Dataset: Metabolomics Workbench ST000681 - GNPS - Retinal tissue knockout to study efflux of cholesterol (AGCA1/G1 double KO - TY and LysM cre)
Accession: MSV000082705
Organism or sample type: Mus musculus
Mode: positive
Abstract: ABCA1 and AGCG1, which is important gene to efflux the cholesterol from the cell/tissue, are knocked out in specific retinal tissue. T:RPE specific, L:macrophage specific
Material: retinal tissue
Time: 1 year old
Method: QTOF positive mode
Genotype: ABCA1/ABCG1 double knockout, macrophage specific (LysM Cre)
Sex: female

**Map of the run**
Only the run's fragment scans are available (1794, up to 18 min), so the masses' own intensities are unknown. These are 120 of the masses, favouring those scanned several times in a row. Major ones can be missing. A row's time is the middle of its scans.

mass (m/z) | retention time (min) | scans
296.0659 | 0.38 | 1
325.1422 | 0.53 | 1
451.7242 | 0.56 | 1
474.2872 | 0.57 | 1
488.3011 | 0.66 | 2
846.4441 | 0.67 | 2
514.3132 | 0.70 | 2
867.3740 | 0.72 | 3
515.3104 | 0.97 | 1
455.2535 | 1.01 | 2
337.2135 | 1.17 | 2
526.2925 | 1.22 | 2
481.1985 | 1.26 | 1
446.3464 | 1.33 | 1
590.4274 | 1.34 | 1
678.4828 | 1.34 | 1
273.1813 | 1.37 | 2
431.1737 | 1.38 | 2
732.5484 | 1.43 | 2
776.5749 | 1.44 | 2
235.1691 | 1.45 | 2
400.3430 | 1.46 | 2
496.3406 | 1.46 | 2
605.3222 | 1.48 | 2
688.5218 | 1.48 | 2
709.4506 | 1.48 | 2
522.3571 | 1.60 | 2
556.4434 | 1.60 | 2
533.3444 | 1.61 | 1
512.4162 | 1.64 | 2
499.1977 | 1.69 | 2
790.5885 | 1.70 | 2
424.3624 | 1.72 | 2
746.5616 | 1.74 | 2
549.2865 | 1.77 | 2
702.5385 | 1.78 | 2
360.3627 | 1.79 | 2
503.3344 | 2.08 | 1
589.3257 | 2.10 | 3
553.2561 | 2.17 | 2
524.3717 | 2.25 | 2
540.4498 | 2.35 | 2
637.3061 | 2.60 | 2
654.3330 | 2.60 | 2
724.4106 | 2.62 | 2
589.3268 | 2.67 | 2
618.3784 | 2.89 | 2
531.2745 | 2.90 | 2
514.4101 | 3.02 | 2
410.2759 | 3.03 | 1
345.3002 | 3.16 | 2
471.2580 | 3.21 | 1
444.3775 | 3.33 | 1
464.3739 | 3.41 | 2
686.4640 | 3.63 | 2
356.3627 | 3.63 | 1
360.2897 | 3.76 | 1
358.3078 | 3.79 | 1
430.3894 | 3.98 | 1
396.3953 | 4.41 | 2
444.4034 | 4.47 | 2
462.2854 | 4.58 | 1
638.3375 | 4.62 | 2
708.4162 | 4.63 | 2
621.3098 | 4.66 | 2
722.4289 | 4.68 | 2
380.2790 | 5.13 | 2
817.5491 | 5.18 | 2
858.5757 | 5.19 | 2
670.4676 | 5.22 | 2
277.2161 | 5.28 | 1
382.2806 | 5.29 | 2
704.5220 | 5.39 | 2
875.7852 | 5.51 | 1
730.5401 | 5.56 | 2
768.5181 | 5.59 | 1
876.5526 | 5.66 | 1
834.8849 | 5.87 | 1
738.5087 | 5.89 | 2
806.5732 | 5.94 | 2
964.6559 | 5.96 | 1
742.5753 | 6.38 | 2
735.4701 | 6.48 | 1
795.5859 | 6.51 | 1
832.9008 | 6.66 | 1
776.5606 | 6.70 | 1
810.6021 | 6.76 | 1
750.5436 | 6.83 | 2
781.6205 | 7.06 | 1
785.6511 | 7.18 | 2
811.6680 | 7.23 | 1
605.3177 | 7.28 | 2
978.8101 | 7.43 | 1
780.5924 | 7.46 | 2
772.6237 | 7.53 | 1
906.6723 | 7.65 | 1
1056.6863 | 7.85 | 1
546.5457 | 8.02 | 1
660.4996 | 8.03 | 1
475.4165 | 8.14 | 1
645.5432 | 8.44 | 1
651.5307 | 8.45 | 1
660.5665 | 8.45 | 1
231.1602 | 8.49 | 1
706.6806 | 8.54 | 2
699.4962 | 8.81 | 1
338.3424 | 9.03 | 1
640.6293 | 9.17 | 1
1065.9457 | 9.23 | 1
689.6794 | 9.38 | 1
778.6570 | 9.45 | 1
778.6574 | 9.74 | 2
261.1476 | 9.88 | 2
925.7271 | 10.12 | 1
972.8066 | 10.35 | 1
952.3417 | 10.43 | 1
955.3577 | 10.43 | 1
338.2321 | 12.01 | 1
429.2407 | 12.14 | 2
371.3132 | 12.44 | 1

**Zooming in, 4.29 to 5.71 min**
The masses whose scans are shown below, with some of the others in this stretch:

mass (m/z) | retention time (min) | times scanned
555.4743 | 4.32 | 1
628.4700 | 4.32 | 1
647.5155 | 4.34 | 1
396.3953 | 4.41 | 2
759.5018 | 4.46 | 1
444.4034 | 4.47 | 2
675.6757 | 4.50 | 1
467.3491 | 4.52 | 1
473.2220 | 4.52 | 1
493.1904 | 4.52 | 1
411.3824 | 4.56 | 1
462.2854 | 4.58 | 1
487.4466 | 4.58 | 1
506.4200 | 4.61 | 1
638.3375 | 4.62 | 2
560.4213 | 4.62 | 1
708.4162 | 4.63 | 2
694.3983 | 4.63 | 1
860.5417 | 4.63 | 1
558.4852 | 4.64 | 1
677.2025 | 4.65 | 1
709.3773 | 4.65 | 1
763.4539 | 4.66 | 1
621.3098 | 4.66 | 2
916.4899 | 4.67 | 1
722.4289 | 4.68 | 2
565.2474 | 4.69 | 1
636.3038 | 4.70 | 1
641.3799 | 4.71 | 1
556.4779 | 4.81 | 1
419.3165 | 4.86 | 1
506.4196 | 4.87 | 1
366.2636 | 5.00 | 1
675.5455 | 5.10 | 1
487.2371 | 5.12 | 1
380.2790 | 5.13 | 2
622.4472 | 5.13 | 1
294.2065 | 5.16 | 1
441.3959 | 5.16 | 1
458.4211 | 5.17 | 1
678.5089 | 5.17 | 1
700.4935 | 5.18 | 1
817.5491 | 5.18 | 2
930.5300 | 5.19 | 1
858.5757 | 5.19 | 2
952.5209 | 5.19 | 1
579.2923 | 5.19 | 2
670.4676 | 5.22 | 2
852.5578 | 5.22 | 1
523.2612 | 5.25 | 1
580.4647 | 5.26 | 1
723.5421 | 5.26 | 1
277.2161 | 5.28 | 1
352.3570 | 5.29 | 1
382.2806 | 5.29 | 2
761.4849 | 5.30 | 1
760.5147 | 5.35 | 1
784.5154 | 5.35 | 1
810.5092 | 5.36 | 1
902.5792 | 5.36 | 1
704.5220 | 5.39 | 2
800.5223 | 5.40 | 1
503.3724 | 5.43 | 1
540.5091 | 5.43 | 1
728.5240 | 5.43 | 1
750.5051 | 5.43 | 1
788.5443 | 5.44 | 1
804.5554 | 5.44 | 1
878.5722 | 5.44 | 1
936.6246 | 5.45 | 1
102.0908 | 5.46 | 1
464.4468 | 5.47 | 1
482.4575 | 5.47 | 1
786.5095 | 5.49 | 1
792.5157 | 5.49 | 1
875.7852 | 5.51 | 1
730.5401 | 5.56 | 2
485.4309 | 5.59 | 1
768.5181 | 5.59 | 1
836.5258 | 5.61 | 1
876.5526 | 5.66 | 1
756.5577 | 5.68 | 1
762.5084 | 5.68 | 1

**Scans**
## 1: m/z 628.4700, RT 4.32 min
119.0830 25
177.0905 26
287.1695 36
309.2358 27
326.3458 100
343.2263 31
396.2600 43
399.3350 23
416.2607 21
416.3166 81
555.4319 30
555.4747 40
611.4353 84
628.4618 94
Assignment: No formula scored well. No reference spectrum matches.

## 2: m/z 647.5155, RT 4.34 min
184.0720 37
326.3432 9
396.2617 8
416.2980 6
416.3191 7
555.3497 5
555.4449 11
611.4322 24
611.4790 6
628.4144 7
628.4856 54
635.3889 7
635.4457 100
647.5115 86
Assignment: Best ion formula, uncertain: C35H72N2O6P+. A better scan would help confirm this. Some main peaks are unassigned, so the spectrum may be mixed.

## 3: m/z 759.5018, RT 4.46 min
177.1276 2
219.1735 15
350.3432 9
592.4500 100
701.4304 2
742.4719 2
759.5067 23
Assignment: No formula scored well. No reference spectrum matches.

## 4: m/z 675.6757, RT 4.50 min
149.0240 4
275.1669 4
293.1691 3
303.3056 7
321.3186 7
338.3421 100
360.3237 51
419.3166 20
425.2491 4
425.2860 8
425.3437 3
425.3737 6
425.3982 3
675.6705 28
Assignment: A weak lead: FA 22:1 amide, C22H43NO, [2M+H]+. This ion alone may not settle the call. Confidence 0.60.
Peaks:
  303.3056: C22H39+
  338.3421: C22H44NO+
  675.6705: C44H87N2O2+ (precursor)

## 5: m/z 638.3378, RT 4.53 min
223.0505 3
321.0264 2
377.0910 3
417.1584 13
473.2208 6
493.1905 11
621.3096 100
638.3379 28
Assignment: Best ion formula, uncertain: C33H54NO7P2+. This ion alone may not settle the call. Confidence 0.87.
Peaks:
  417.1584: C19H31O6P2+
  473.2208: C23H39O6P2+
  493.1905: C25H35O6P2+
  621.3096: C33H51O7P2+ (loss of NH3)
  638.3379: C33H54NO7P2+ (precursor)

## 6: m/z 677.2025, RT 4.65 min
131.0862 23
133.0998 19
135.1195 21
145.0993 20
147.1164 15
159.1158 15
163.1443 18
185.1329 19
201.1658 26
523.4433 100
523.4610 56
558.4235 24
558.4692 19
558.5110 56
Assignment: Small ions: 163.1443 C7H19N2O2+, 147.1164 C11H15+, 131.0862 C10H11+. No formula scored well. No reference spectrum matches.

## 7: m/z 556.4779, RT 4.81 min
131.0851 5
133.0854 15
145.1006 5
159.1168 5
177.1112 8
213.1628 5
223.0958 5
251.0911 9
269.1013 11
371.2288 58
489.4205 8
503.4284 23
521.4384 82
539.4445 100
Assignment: Precursor loses H2O + NH3 to 521.4384. Small ions: 159.1168 C12H15+, 145.1006 C11H13+, 131.0851 C10H11+. No formula scored well. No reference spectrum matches.

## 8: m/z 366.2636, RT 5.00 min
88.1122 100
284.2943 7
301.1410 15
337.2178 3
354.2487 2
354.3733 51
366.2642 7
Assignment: Best ion formula, uncertain: C21H36NO4+. Confidence 0.85.
Structure candidates for C21H32O4 [M+NH4]+, most likely first:
  CC(=O)C1(O)CCC2C3CCC4CC(O)CCC4(C)C3C(=O)CC21C 0.12
  something else 0.88
Peaks:
  88.1122: C5H14N+
  366.2642: C21H36NO4+ (precursor)

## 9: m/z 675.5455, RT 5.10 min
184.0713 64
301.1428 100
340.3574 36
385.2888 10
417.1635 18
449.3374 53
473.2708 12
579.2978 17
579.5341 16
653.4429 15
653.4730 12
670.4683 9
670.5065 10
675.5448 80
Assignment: Best ion formula, uncertain: C37H76N2O6P+.

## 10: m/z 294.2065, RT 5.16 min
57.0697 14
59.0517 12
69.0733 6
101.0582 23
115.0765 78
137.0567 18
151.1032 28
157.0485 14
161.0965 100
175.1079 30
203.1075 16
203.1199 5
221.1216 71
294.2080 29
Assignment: Composition C17H28NO3+; not identified further.

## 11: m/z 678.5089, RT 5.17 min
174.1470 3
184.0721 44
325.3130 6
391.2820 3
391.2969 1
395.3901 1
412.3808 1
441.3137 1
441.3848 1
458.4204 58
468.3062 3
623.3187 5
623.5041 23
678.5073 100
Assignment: Fragments are those of a phosphatidylcholine. Mass fits PC 28:0, C36H72NO8P, as [M+H]+.
Peaks:
  458.4204: C27H56NO4+
  468.3062: C22H47NO7P+
  678.5073: C36H73NO8P+ (precursor)

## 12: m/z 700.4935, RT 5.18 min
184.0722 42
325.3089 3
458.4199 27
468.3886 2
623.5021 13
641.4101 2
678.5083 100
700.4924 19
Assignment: Comes out with scan 11, and the two masses fit one molecule, C36H72NO8P, as [M+H]+ there and [M+Na]+ here. So this ion is probably C36H72NNaO8P+.

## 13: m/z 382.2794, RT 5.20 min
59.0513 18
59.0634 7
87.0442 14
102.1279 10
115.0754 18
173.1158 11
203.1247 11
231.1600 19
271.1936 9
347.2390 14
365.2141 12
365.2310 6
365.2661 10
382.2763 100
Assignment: Small ions: 115.0754 C6H11O2+, 102.1279 C6H16N+, 87.0442 C4H7O2+. No formula scored well. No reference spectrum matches.

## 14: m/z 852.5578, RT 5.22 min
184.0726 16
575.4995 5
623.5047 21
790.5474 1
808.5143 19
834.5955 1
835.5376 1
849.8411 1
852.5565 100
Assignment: Best ion formula, uncertain: C43H83NO13P+. Confidence 0.90. Likely class: Glycerophospholipids. A better scan would help confirm this.
Peaks:
  184.0726: C5H15NO4P+
  623.5047: C41H67O4+
  852.5565: C43H83NO13P+ (precursor)

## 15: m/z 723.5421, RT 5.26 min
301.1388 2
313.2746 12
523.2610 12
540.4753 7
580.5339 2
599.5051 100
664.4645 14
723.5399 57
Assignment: Likely the lipid SM 34:2;O2 (C39H77N2O6P, [M+Na]+). Confidence 0.77.
Peaks:
  664.4645: C36H68NNaO6P+ (loss of C3H9N)
  723.5399: C39H77N2NaO6P+ (precursor)

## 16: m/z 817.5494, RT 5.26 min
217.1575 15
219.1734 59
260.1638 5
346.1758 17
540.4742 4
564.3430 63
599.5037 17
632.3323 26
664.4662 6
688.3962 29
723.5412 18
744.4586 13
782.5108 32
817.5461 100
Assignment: Ion C48H73N4O7+, likely [M+NH4]+ of C48H69N3O7; structure open. Confidence 0.73. Likely class: Benzene and substituted derivatives.
Structure candidates for C48H69N3O7 [M+NH4]+, most likely first:
  CC(C)(C)c1cc(Cn2c(=O)n(Cc3cc(C(C)(C)C)c(O)c(C(C)(C)C)c3)c(=O)n(C(O)c3cc(C(C)(C)C)c(O)c(C(C)(C)C)c3)c2=O)cc(C(C)(C)C)c1O (in silico) 0.12
  CC(C)(C)c1cc(Cn2c(=O)n(Cc3cc(C(C)(C)C)c(O)c(C(C)(C)C)c3)c(=O)n(Cc3cc(C(C)(C)C)c(O)c(C(C)(C)CO)c3)c2=O)cc(C(C)(C)C)c1O (in silico) 0.04
  something else 0.84
Peaks:
  217.1575: C15H21O+
  219.1734: C15H23O+
  260.1638: C16H22NO2+
  346.1758: C18H24N3O4+
  540.4742: C31H62N3O4+
  564.3430: C33H46N3O5+
  632.3323: C36H46N3O7+
  664.4662: C40H62N3O5+
  688.3962: C40H54N3O7+
  744.4586: C44H62N3O7+ (loss of C4H11N)
  782.5108: C48H68N3O6+ (loss of H2O + NH3)
  817.5461: C48H73N4O7+ (precursor)

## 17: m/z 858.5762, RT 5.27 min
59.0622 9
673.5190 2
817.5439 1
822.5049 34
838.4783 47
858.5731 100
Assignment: Best ion formula, uncertain: C50H76N5O7+. This ion alone may not settle the call.

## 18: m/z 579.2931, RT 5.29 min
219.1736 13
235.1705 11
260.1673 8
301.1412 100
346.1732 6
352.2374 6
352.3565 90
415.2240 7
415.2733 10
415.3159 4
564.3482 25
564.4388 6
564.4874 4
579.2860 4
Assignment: Best ion formula, uncertain: C32H44NaO8+.

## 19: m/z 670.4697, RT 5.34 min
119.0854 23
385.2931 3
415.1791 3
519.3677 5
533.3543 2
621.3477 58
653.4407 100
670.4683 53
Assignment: Ion C40H64NO7+, likely [M+NH4]+ of C40H60O7; structure open. A better scan would help confirm this. Confidence 0.72.
Structure candidates for C40H60O7 [M+NH4]+, most likely first:
  CCCCCCCCCCCCCCCCCC(=O)OCC(O)C1OC(c2ccc(C)cc2)OC2COC(c3ccc(C)cc3)OC21 0.27
  something else 0.73
Peaks:
  119.0854: C9H11+
  519.3677: C31H51O6+
  653.4407: C40H61O7+ (loss of NH3)
  670.4683: C40H64NO7+ (precursor)

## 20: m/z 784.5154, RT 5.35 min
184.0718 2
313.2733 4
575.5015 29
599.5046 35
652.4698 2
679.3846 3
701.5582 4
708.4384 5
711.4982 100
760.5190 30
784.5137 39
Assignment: phosphatidylserine; PS 36:4; C42H74NO10P; [M+H]+.
Peaks:
  575.5015: C37H67O4+
  599.5046: C39H67O4+
  711.4982: C40H72O8P+ (loss of C2H3NO2)
  784.5137: C42H75NO10P+ (precursor)

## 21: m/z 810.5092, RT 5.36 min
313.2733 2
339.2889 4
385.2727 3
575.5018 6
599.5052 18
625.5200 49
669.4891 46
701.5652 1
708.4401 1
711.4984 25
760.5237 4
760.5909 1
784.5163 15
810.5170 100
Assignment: phosphatidylethanolamine; PE 42:11; C47H72NO8P; [M+H]+. Sum composition; the individual chains are not resolved.
Peaks:
  339.2889: C21H39O3+
  575.5018: C37H67O4+
  625.5200: C41H69O4+
  669.4891: C45H65O4+
  711.4984: C47H67O5+

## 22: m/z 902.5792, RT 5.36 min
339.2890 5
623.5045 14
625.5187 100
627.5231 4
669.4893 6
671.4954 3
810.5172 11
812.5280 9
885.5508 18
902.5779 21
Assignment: [M+NH4]+ of PI 38:5, C47H81O13P (rule-based lipid annotation). Sum composition; the individual chains are not resolved.
Peaks:
  339.2890: C21H39O3+
  623.5045: C41H67O4+
  885.5508: C47H82O13P+ (loss of NH3)
  902.5779: C47H85NO13P+ (precursor)

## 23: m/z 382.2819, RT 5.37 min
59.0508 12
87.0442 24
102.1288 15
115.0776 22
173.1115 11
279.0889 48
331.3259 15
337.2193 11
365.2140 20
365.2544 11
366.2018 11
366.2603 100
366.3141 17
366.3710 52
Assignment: Precursor loses NH3 to 365.2544. Small ions: 87.0442 C4H7O2+. No formula scored well. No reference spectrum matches.

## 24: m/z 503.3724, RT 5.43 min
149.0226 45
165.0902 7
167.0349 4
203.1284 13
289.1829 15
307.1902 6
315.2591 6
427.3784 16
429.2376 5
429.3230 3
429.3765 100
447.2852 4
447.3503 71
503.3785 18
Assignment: Best ion formula, uncertain: C29H52NaO5+. This ion alone may not settle the call.

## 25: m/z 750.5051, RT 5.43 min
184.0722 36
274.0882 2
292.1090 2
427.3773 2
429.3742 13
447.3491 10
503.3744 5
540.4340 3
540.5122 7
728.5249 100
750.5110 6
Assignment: Best ion formula, uncertain: C40H74NNaO8P+. This ion alone may not settle the call. Some main peaks are unassigned, so the spectrum may be mixed.

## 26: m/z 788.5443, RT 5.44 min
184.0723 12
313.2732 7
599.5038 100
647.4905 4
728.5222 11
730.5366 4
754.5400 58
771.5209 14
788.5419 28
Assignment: Composition C42H79NO10P+; not identified further. Confidence 0.97. Likely class: Glycerophospholipids.
Peaks:
  184.0723: C5H15NO4P+
  313.2732: C19H37O3+
  599.5038: C39H67O4+
  647.4905: C39H67O7+
  728.5222: C40H75NO8P+ (loss of C2H4O2)
  730.5366: C40H77NO8P+ (loss of C2H2O2)
  788.5419: C42H79NO10P+ (precursor)

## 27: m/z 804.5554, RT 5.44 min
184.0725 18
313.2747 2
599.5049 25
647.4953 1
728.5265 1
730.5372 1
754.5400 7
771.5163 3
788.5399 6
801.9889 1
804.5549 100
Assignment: phosphatidylcholine; PC 38:7; C46H78NO8P; [M+H]+.
Peaks:
  184.0725: C5H15NO4P+
  313.2747: C19H37O3+
  754.5400: C42H77NO8P+ (loss of C4H2)
  771.5163: C45H74NO7P+•
  804.5549: C46H79NO8P+ (precursor)

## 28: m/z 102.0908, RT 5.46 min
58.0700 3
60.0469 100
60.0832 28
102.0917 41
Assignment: Best ion formula, uncertain: C5H12NO+. Some main peaks are unassigned, so the spectrum may be mixed.

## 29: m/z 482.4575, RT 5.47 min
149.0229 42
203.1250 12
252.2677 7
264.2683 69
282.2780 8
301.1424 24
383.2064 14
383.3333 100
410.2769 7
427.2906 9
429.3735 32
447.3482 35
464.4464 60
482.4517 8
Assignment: Fragments are those of a ceramide. Mass fits Cer 18:1;O2/12:0, C30H59NO3, as [M+H]+. Double-bond positions are not determined.
Peaks:
  252.2677: C17H34N+
  264.2683: C18H34N+
  282.2780: C18H36NO+
  464.4464: C30H58NO2+ (loss of H2O)
  482.4517: C30H60NO3+ (precursor)

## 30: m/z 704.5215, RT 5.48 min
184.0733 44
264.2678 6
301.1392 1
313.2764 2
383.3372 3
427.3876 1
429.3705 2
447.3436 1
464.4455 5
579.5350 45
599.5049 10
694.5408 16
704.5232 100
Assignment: phosphatidylcholine; PC 30:1; C38H74NO8P; [M+H]+. Only the total of carbons and double bonds is known.
Peaks:
  184.0733: C5H15NO4P+
  264.2678: C18H34N+
  464.4455: C30H58NO2+
  579.5350: C37H71O4+
  704.5232: C38H75NO8P+ (precursor)

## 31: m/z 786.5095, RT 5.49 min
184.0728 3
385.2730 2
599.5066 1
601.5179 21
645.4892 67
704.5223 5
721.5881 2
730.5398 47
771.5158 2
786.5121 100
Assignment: PE 40:9, C45H72NO8P, [M+H]+; phosphatidylethanolamine by its class-specific fragments.
Peaks:
  601.5179: C39H69O4+
  645.4892: C43H65O4+
  704.5223: C45H70NO5+ (loss of H3O3P)
  786.5121: C45H73NO8P+ (precursor)

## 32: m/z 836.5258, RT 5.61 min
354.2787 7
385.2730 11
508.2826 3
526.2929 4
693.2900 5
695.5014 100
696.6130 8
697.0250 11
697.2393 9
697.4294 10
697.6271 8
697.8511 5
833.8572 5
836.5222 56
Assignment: PE 44:12, C49H74NO8P, [M+H]+; phosphatidylethanolamine by its class-specific fragments. Sum composition; the individual chains are not resolved.
Peaks:
  354.2787: C24H36NO+
  385.2730: C25H37O3+
  836.5222: C49H75NO8P+ (precursor)

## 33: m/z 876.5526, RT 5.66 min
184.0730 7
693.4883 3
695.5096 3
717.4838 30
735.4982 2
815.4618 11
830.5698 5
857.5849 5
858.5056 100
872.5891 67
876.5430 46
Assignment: Best ion formula, uncertain: C50H80NNaO8P+. This ion alone may not settle the call. Some main peaks are unassigned, so the spectrum may be mixed.

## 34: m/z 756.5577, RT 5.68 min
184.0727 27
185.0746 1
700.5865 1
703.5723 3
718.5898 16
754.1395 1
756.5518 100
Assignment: phosphatidylcholine; PC 34:3; C42H78NO8P; [M+H]+.
Peaks:
  184.0727: C5H15NO4P+
  756.5518: C42H79NO8P+ (precursor)

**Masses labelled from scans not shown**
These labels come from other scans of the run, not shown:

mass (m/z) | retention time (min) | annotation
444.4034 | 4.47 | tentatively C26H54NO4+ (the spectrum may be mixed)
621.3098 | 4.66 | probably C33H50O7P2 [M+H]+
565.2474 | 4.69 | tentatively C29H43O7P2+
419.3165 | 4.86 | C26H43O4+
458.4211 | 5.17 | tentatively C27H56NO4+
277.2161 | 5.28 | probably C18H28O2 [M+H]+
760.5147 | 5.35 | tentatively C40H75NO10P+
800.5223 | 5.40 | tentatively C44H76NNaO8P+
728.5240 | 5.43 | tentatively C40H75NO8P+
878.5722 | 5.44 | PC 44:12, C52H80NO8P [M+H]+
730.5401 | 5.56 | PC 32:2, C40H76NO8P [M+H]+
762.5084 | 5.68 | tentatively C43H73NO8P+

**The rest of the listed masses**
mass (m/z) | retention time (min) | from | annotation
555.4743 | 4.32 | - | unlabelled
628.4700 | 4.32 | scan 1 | unlabelled
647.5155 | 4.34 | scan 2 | tentatively C35H72N2O6P+ (the spectrum may be mixed)
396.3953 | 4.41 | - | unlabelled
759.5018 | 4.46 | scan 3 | unlabelled
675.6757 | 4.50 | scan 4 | tentatively FA 22:1 amide, C22H43NO [2M+H]+, usually a lab contaminant
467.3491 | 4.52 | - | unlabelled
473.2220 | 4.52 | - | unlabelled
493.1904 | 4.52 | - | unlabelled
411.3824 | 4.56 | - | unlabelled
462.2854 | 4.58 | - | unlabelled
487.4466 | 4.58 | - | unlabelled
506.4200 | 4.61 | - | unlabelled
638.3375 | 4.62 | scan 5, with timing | probably [M+NH4]+ of the molecule that gives 621.3098 (C33H50O7P2)
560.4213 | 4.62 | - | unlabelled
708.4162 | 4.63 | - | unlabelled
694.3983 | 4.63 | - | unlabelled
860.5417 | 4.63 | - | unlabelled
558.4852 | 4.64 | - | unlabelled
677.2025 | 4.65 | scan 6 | unlabelled
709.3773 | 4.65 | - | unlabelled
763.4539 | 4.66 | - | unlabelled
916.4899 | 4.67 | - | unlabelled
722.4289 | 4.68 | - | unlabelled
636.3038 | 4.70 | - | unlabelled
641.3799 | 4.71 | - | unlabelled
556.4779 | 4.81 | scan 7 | unlabelled
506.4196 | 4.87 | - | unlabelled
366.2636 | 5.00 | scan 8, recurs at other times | tentatively C21H36NO4+ (perhaps background, or a peak's tail)
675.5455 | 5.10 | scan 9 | tentatively C37H76N2O6P+
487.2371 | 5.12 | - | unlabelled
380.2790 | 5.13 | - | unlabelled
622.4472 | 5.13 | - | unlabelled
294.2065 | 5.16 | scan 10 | probably C17H28NO3+
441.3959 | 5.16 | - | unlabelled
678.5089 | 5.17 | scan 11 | PC 28:0, C36H72NO8P [M+H]+
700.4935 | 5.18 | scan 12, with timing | probably [M+Na]+ of the molecule that gives 678.5089 (PC 28:0)
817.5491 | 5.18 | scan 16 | probably C48H69N3O7 [M+NH4]+
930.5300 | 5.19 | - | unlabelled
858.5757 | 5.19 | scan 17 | tentatively C50H76N5O7+
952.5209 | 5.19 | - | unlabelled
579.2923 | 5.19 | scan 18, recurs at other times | tentatively C32H44NaO8+ (perhaps background, or a peak's tail)
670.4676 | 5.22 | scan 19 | probably C40H60O7 [M+NH4]+
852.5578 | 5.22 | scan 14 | tentatively C43H83NO13P+
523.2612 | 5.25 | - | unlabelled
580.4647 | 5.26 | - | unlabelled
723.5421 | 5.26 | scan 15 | likely SM 34:2;O2, C39H77N2O6P [M+Na]+
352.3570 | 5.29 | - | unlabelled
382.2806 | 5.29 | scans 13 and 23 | unlabelled
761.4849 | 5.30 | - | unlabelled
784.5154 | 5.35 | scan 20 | PS 36:4, C42H74NO10P [M+H]+
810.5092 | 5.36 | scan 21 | PE 42:11, C47H72NO8P [M+H]+
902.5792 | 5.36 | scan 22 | PI 38:5, C47H81O13P [M+NH4]+
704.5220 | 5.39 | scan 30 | PC 30:1, C38H74NO8P [M+H]+
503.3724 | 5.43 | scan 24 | tentatively C29H52NaO5+
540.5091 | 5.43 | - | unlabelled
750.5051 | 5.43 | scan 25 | tentatively C40H74NNaO8P+ (the spectrum may be mixed)
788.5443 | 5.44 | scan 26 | C42H79NO10P+
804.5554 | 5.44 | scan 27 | PC 38:7, C46H78NO8P [M+H]+
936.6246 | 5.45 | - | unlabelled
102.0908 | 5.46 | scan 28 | tentatively C5H12NO+ (the spectrum may be mixed)
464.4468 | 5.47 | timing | probably [M+H-H2O]+ of the molecule that gives 482.4575 (Cer 18:1;O2/12:0)
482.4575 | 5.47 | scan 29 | Cer 18:1;O2/12:0, C30H59NO3 [M+H]+
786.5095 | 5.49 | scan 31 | PE 40:9, C45H72NO8P [M+H]+
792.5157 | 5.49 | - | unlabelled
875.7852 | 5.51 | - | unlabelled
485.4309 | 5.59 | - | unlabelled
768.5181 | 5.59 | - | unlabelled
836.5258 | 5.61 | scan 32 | PE 44:12, C49H74NO8P [M+H]+
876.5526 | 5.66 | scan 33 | tentatively C50H80NNaO8P+ (the spectrum may be mixed)
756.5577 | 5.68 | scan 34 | PC 34:3, C42H78NO8P [M+H]+

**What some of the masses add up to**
- At 4.66 min, 2 masses probably come from one molecule, C33H50O7P2: 621.3098 [M+H]+ and 638.3375 [M+NH4]+.
- At 5.17 min, 2 masses probably come from one molecule, PC 28:0 (C36H72NO8P): 678.5089 [M+H]+ and 700.4935 [M+Na]+.
- At 5.47 min, 2 masses probably come from one molecule, Cer 18:1;O2/12:0 (C30H59NO3): 482.4575 [M+H]+ and 464.4468 [M+H-H2O]+.